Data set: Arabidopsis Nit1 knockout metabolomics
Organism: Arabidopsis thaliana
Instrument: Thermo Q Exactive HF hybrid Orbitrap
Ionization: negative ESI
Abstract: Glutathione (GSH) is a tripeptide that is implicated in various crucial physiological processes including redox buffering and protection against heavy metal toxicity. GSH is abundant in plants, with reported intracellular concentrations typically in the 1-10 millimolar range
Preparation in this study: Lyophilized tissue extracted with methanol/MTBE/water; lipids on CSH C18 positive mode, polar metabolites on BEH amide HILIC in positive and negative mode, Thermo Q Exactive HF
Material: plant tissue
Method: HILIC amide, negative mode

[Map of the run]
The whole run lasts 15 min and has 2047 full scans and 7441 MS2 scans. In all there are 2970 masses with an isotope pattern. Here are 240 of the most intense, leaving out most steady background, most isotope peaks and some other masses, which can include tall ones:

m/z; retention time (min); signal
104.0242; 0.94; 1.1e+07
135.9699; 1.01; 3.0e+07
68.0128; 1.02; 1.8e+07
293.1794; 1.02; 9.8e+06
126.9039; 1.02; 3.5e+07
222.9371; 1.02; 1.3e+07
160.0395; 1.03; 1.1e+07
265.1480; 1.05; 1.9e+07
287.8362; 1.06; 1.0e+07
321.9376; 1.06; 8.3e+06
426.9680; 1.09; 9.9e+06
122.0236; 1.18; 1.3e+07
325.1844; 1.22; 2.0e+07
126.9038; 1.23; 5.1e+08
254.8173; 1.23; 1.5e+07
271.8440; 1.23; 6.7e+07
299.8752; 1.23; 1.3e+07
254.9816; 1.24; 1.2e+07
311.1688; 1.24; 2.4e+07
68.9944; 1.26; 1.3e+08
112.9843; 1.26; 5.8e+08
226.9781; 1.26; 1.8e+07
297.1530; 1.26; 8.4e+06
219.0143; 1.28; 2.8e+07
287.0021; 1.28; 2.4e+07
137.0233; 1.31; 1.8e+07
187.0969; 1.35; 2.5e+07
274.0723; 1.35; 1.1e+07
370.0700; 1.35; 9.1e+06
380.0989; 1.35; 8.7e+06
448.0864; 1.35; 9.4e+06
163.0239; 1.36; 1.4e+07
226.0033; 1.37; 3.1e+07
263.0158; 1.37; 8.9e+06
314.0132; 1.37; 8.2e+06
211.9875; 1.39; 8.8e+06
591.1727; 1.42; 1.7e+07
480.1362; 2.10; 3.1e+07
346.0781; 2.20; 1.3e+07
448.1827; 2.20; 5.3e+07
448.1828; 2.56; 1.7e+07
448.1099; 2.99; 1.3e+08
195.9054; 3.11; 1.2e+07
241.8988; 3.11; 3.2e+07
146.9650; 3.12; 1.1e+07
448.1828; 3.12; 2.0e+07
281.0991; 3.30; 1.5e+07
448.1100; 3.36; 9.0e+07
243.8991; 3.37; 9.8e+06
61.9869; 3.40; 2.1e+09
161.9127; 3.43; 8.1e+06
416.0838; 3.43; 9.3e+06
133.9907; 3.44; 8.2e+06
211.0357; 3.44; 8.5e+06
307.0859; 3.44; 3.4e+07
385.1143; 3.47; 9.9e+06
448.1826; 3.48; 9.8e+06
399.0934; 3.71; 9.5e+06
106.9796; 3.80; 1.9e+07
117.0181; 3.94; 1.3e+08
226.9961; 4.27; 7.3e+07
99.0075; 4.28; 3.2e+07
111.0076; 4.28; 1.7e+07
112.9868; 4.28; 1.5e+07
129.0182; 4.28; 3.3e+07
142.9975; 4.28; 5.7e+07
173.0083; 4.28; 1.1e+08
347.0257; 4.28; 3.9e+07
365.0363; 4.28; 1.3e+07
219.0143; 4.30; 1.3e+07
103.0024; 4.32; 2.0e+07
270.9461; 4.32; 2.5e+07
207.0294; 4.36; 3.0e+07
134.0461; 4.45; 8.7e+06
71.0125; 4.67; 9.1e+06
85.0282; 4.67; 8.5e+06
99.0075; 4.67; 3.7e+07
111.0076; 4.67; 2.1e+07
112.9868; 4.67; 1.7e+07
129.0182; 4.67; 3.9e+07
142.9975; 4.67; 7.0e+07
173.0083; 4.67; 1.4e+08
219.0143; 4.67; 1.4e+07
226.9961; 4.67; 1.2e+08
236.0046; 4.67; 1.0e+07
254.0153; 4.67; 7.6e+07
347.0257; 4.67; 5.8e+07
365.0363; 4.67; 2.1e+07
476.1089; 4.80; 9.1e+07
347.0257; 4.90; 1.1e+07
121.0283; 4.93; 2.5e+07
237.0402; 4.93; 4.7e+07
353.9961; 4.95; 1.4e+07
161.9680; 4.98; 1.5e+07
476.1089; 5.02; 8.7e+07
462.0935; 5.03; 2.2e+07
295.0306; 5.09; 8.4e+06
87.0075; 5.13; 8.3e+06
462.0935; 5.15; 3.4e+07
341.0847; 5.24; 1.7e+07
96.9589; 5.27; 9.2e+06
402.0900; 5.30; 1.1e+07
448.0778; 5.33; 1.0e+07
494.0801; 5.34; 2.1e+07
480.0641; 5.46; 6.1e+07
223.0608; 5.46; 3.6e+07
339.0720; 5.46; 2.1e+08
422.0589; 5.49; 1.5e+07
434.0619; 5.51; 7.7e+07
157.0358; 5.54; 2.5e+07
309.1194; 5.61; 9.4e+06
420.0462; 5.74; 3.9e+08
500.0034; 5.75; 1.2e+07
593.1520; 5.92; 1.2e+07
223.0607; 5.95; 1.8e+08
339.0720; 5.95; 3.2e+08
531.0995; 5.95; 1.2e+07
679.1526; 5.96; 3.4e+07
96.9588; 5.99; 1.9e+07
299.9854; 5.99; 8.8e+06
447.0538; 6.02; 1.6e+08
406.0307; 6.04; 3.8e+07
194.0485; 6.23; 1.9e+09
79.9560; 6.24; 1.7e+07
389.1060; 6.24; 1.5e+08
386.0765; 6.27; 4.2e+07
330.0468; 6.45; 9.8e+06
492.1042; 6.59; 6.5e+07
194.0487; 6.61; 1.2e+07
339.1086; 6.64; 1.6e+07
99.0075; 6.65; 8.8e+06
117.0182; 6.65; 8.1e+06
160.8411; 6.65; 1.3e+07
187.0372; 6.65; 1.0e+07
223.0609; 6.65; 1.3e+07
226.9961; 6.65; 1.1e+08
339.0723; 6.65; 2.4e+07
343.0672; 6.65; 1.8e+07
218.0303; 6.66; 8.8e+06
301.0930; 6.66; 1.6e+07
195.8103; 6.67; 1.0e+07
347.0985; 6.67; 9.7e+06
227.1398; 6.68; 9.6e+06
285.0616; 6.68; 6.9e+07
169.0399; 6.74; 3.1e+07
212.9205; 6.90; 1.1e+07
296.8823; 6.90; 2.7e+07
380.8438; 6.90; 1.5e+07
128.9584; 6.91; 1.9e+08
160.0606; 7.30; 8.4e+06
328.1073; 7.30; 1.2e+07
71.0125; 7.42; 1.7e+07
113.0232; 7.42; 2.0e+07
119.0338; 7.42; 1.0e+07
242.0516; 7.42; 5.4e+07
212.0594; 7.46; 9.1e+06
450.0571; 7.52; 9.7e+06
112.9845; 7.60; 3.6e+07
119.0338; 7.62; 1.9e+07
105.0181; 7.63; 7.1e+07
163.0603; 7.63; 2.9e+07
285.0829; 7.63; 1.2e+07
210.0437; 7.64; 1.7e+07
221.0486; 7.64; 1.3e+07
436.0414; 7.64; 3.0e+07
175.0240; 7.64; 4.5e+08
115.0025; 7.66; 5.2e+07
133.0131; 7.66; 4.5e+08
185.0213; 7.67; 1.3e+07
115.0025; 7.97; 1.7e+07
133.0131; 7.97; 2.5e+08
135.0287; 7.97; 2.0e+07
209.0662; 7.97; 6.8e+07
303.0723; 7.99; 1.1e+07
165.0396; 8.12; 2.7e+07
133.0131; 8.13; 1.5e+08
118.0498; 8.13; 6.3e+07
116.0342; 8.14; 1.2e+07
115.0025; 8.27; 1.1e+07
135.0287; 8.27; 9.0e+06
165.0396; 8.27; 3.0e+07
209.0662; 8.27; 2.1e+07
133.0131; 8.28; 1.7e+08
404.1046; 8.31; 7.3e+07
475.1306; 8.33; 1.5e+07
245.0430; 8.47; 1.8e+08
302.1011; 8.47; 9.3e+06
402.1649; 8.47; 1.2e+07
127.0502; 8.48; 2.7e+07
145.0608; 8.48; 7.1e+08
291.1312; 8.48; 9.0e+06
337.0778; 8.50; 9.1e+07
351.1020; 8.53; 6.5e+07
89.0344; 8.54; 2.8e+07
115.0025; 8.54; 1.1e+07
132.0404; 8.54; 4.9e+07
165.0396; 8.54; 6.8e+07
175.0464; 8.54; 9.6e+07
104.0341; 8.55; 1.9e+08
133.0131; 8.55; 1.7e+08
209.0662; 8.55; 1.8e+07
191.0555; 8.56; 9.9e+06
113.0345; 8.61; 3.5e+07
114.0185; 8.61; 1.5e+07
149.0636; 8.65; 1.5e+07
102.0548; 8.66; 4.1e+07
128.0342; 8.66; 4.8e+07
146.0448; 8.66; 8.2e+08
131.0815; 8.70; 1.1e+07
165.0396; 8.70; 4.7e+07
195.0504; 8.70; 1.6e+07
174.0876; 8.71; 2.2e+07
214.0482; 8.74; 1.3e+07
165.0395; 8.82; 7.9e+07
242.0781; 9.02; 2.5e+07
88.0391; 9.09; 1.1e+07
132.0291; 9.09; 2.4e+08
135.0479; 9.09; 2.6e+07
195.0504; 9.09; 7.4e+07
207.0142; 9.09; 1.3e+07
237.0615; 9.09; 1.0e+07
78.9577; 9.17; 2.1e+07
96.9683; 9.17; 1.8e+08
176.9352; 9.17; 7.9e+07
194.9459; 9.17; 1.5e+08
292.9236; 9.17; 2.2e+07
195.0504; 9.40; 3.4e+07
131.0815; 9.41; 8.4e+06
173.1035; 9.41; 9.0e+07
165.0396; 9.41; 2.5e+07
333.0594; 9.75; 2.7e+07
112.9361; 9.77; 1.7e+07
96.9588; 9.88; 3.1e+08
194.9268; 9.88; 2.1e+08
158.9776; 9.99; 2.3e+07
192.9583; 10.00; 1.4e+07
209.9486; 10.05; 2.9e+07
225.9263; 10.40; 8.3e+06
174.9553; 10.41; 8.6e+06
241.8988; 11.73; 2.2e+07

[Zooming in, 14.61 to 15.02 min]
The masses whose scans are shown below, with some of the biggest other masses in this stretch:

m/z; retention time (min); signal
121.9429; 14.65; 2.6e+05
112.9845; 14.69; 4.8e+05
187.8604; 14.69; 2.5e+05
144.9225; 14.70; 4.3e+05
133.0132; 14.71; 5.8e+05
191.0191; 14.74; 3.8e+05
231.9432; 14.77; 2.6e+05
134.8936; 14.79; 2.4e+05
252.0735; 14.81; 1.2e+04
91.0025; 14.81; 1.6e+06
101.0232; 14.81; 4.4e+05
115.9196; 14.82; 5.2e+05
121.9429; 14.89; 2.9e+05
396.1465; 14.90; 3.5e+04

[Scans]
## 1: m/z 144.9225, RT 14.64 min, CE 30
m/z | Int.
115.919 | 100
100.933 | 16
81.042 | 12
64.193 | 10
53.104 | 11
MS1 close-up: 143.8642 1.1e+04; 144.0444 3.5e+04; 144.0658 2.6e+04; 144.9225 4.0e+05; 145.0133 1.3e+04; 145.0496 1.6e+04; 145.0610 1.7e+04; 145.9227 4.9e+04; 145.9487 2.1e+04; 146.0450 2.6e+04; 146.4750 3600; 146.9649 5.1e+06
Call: Reads as inorganic or metal-containing ion. A better scan would help confirm this.

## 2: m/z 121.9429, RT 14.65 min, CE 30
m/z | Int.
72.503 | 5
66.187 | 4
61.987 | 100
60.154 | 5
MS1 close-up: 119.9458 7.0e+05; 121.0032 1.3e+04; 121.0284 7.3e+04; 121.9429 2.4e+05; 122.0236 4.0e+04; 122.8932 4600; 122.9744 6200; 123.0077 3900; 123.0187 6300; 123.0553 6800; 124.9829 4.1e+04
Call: Reads as inorganic or metal-containing ion. A better scan would help confirm this.

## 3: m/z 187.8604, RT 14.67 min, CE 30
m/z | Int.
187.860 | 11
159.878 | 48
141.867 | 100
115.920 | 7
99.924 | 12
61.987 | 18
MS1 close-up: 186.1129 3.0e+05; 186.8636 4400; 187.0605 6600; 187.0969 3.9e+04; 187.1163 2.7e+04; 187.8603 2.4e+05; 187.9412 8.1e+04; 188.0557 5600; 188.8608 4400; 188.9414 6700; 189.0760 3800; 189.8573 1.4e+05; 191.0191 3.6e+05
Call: Reads as inorganic or metal-containing ion.

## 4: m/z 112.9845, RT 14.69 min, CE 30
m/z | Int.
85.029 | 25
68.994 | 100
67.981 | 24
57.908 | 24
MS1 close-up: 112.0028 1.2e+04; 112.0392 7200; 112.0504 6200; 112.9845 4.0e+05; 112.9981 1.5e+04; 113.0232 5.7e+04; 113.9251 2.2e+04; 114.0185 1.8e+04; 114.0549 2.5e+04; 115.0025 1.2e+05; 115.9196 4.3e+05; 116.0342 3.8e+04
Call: [M-H]- of C2HF3O2, probably Trifluoroacetic acid, O=C(O)C(F)(F)F.
Possible structures for C2HF3O2 [M-H]- (probability):
- Trifluoroacetic acid, O=C(O)C(F)(F)F 0.77
- none of these 0.23
Peak formulas, by exact mass:
- 68.994 CF3- (CO2 lost)

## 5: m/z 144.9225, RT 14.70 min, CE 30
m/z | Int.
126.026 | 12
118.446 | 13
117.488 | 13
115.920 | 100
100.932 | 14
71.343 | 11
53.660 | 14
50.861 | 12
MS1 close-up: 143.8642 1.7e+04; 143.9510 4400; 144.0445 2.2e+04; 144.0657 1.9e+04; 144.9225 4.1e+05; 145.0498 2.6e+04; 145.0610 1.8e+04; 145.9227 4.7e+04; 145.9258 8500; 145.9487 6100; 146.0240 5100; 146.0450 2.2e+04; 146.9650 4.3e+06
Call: Reads as inorganic or metal-containing ion. A better scan would help confirm this.

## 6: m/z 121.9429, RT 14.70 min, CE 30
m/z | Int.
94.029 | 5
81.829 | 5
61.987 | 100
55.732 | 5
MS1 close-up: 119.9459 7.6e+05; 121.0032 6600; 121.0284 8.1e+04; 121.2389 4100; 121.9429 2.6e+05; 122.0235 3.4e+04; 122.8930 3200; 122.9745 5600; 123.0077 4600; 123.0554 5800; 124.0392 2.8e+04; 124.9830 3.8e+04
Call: Reads as inorganic or metal-containing ion. A better scan would help confirm this.

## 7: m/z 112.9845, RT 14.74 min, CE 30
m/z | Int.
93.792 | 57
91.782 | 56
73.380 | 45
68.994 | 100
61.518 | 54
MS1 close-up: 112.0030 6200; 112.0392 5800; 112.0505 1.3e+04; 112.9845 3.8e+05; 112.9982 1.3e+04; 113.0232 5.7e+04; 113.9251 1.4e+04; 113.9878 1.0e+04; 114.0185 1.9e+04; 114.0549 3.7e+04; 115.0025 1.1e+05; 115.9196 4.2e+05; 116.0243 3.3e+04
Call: Composition C2F3O2-; not identified further. A better scan would help confirm this. Some main peaks are unassigned, so the spectrum may be mixed.

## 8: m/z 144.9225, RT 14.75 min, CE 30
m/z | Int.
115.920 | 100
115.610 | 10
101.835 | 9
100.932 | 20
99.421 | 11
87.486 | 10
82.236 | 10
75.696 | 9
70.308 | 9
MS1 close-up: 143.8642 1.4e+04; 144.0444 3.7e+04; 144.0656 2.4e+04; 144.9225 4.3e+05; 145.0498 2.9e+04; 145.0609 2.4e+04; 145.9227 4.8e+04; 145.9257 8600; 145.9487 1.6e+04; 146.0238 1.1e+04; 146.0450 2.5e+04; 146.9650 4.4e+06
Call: Reads as inorganic or metal-containing ion.

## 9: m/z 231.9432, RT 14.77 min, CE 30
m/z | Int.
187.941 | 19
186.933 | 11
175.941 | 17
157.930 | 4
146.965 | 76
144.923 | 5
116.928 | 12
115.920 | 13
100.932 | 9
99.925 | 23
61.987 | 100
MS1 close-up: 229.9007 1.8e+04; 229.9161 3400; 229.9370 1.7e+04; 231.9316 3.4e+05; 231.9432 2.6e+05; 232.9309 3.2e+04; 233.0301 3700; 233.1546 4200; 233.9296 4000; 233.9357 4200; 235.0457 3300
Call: Reads as inorganic or metal-containing ion. The spectrum may be mixed.

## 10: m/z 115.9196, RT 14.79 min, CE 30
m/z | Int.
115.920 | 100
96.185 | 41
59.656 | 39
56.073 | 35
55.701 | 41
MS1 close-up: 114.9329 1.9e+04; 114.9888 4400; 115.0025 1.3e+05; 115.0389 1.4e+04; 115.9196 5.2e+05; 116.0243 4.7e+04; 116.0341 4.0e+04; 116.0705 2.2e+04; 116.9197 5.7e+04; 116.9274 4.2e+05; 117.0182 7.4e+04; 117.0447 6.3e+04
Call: Reads as inorganic or metal-containing ion. A better scan would help confirm this.

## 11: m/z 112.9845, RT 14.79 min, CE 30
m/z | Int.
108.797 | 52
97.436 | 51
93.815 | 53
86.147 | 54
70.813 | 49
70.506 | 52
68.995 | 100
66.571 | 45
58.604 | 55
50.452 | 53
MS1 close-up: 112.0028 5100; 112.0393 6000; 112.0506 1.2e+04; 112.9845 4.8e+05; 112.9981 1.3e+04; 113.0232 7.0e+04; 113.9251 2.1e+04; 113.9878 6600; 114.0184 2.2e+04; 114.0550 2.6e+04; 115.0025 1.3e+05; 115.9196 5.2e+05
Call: Composition C2F3O2-; not identified further. A better scan would help confirm this. Some main peaks are unassigned, so the spectrum may be mixed.

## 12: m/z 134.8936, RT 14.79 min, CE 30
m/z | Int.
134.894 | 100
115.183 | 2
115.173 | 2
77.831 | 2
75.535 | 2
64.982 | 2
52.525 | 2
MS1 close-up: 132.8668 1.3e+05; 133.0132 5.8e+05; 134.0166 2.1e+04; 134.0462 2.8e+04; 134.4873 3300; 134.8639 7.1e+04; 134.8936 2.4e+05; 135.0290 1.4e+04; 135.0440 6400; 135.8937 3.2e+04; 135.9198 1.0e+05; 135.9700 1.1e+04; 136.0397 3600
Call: Reads as inorganic or metal-containing ion. A better scan would help confirm this.

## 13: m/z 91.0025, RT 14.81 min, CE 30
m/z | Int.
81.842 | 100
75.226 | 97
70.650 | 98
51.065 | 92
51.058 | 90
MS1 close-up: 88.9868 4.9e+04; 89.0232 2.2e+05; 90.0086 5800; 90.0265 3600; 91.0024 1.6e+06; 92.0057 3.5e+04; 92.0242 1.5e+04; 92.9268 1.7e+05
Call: Reads as inorganic or metal-containing ion. A better scan would help confirm this.

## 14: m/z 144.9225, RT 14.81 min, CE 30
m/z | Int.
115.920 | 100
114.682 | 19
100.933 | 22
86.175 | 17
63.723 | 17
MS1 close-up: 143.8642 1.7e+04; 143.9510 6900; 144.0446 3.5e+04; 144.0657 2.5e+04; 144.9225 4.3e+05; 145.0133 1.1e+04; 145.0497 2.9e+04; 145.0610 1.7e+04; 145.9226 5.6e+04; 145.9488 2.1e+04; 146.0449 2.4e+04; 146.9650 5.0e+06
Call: Reads as inorganic or metal-containing ion.

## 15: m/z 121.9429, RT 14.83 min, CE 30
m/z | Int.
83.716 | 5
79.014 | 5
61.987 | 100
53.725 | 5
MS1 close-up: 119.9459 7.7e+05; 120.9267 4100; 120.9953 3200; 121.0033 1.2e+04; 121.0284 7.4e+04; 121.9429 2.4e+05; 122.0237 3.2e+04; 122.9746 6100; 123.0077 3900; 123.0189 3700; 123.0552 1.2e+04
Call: Reads as inorganic or metal-containing ion. A better scan would help confirm this.

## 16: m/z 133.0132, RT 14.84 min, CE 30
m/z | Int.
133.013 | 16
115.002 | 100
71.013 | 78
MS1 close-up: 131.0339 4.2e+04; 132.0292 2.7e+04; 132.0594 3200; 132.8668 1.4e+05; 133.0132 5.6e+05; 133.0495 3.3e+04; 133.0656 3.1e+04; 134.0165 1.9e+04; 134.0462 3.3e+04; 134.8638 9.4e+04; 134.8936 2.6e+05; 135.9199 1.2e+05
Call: Composition C4H5O5-; not identified further.
Peak formulas, by exact mass:
- 133.013 precursor
- 115.002 C4H3O4- (H2O lost)
- 71.013 C3H3O2- (CH2O3 lost)

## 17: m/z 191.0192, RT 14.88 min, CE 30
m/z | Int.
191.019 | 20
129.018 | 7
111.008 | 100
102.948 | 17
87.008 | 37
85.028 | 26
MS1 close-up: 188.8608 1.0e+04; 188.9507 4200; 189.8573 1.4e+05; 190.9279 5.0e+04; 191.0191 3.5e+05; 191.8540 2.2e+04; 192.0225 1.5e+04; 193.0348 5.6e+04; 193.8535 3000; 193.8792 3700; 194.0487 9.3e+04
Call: Level 2: Citric acid | C6H8O7 | [M-H]- | O=C(O)CC(O)(CC(=O)O)C(=O)O Regioisomers cannot be ruled out by MS2.
Peak formulas, by exact mass:
- 191.019 precursor
- 129.018 C5H5O4- (CH2O3 lost)
- 111.008 C5H3O3- (CH4O4 lost)
- 87.008 C3H3O3- (C3H4O4 lost)
- 85.028 C4H5O2- (C2H2O5 lost)

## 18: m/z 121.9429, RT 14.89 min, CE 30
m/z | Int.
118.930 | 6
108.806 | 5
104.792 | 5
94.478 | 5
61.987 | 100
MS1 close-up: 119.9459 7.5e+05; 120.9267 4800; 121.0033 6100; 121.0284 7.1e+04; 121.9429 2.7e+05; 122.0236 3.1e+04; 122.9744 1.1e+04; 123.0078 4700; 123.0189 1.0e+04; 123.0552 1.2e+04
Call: Reads as inorganic or metal-containing ion. A better scan would help confirm this.

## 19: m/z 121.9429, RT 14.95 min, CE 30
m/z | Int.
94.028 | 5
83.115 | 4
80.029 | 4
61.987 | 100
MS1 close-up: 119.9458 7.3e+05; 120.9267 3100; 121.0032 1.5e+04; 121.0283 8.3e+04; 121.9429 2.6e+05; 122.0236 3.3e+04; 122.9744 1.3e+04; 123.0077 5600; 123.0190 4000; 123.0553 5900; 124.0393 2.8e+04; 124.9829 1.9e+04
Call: Reads as inorganic or metal-containing ion. A better scan would help confirm this.

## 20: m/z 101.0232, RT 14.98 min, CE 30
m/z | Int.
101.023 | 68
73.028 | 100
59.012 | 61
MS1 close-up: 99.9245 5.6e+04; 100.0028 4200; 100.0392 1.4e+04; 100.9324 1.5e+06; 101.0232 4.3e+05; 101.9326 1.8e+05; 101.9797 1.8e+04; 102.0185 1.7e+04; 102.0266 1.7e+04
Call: Composition C4H5O3-; not identified further.
Peak formulas, by exact mass:
- 101.023 precursor
- 73.028 C3H5O2- (CO lost)
- 59.012 C2H3O2- (C2H2O lost)

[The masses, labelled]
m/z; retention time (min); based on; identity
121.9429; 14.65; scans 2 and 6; probably an inorganic or metal-containing ion
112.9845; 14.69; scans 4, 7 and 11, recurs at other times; likely Trifluoroacetic acid, C2HF3O2 [M-H]-, usually a lab contaminant (perhaps background, or a peak's tail)
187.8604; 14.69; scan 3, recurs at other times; probably an inorganic or metal-containing ion (perhaps background, or a peak's tail)
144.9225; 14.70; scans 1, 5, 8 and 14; probably an inorganic or metal-containing ion
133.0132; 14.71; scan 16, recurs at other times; C4H5O5- (perhaps background, or a peak's tail)
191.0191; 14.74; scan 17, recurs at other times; putatively Citric acid, C6H8O7 [M-H]- (perhaps background, or a peak's tail)
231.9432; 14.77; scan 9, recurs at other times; probably an inorganic or metal-containing ion (perhaps background, or a peak's tail)
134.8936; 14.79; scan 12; probably an inorganic or metal-containing ion
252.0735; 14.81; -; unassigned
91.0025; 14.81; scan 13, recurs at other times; probably an inorganic or metal-containing ion (perhaps background, or a peak's tail)
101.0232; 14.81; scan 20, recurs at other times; C4H5O3- (perhaps background, or a peak's tail)
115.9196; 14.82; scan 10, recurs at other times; probably an inorganic or metal-containing ion (perhaps background, or a peak's tail)
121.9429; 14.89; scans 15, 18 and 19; probably an inorganic or metal-containing ion
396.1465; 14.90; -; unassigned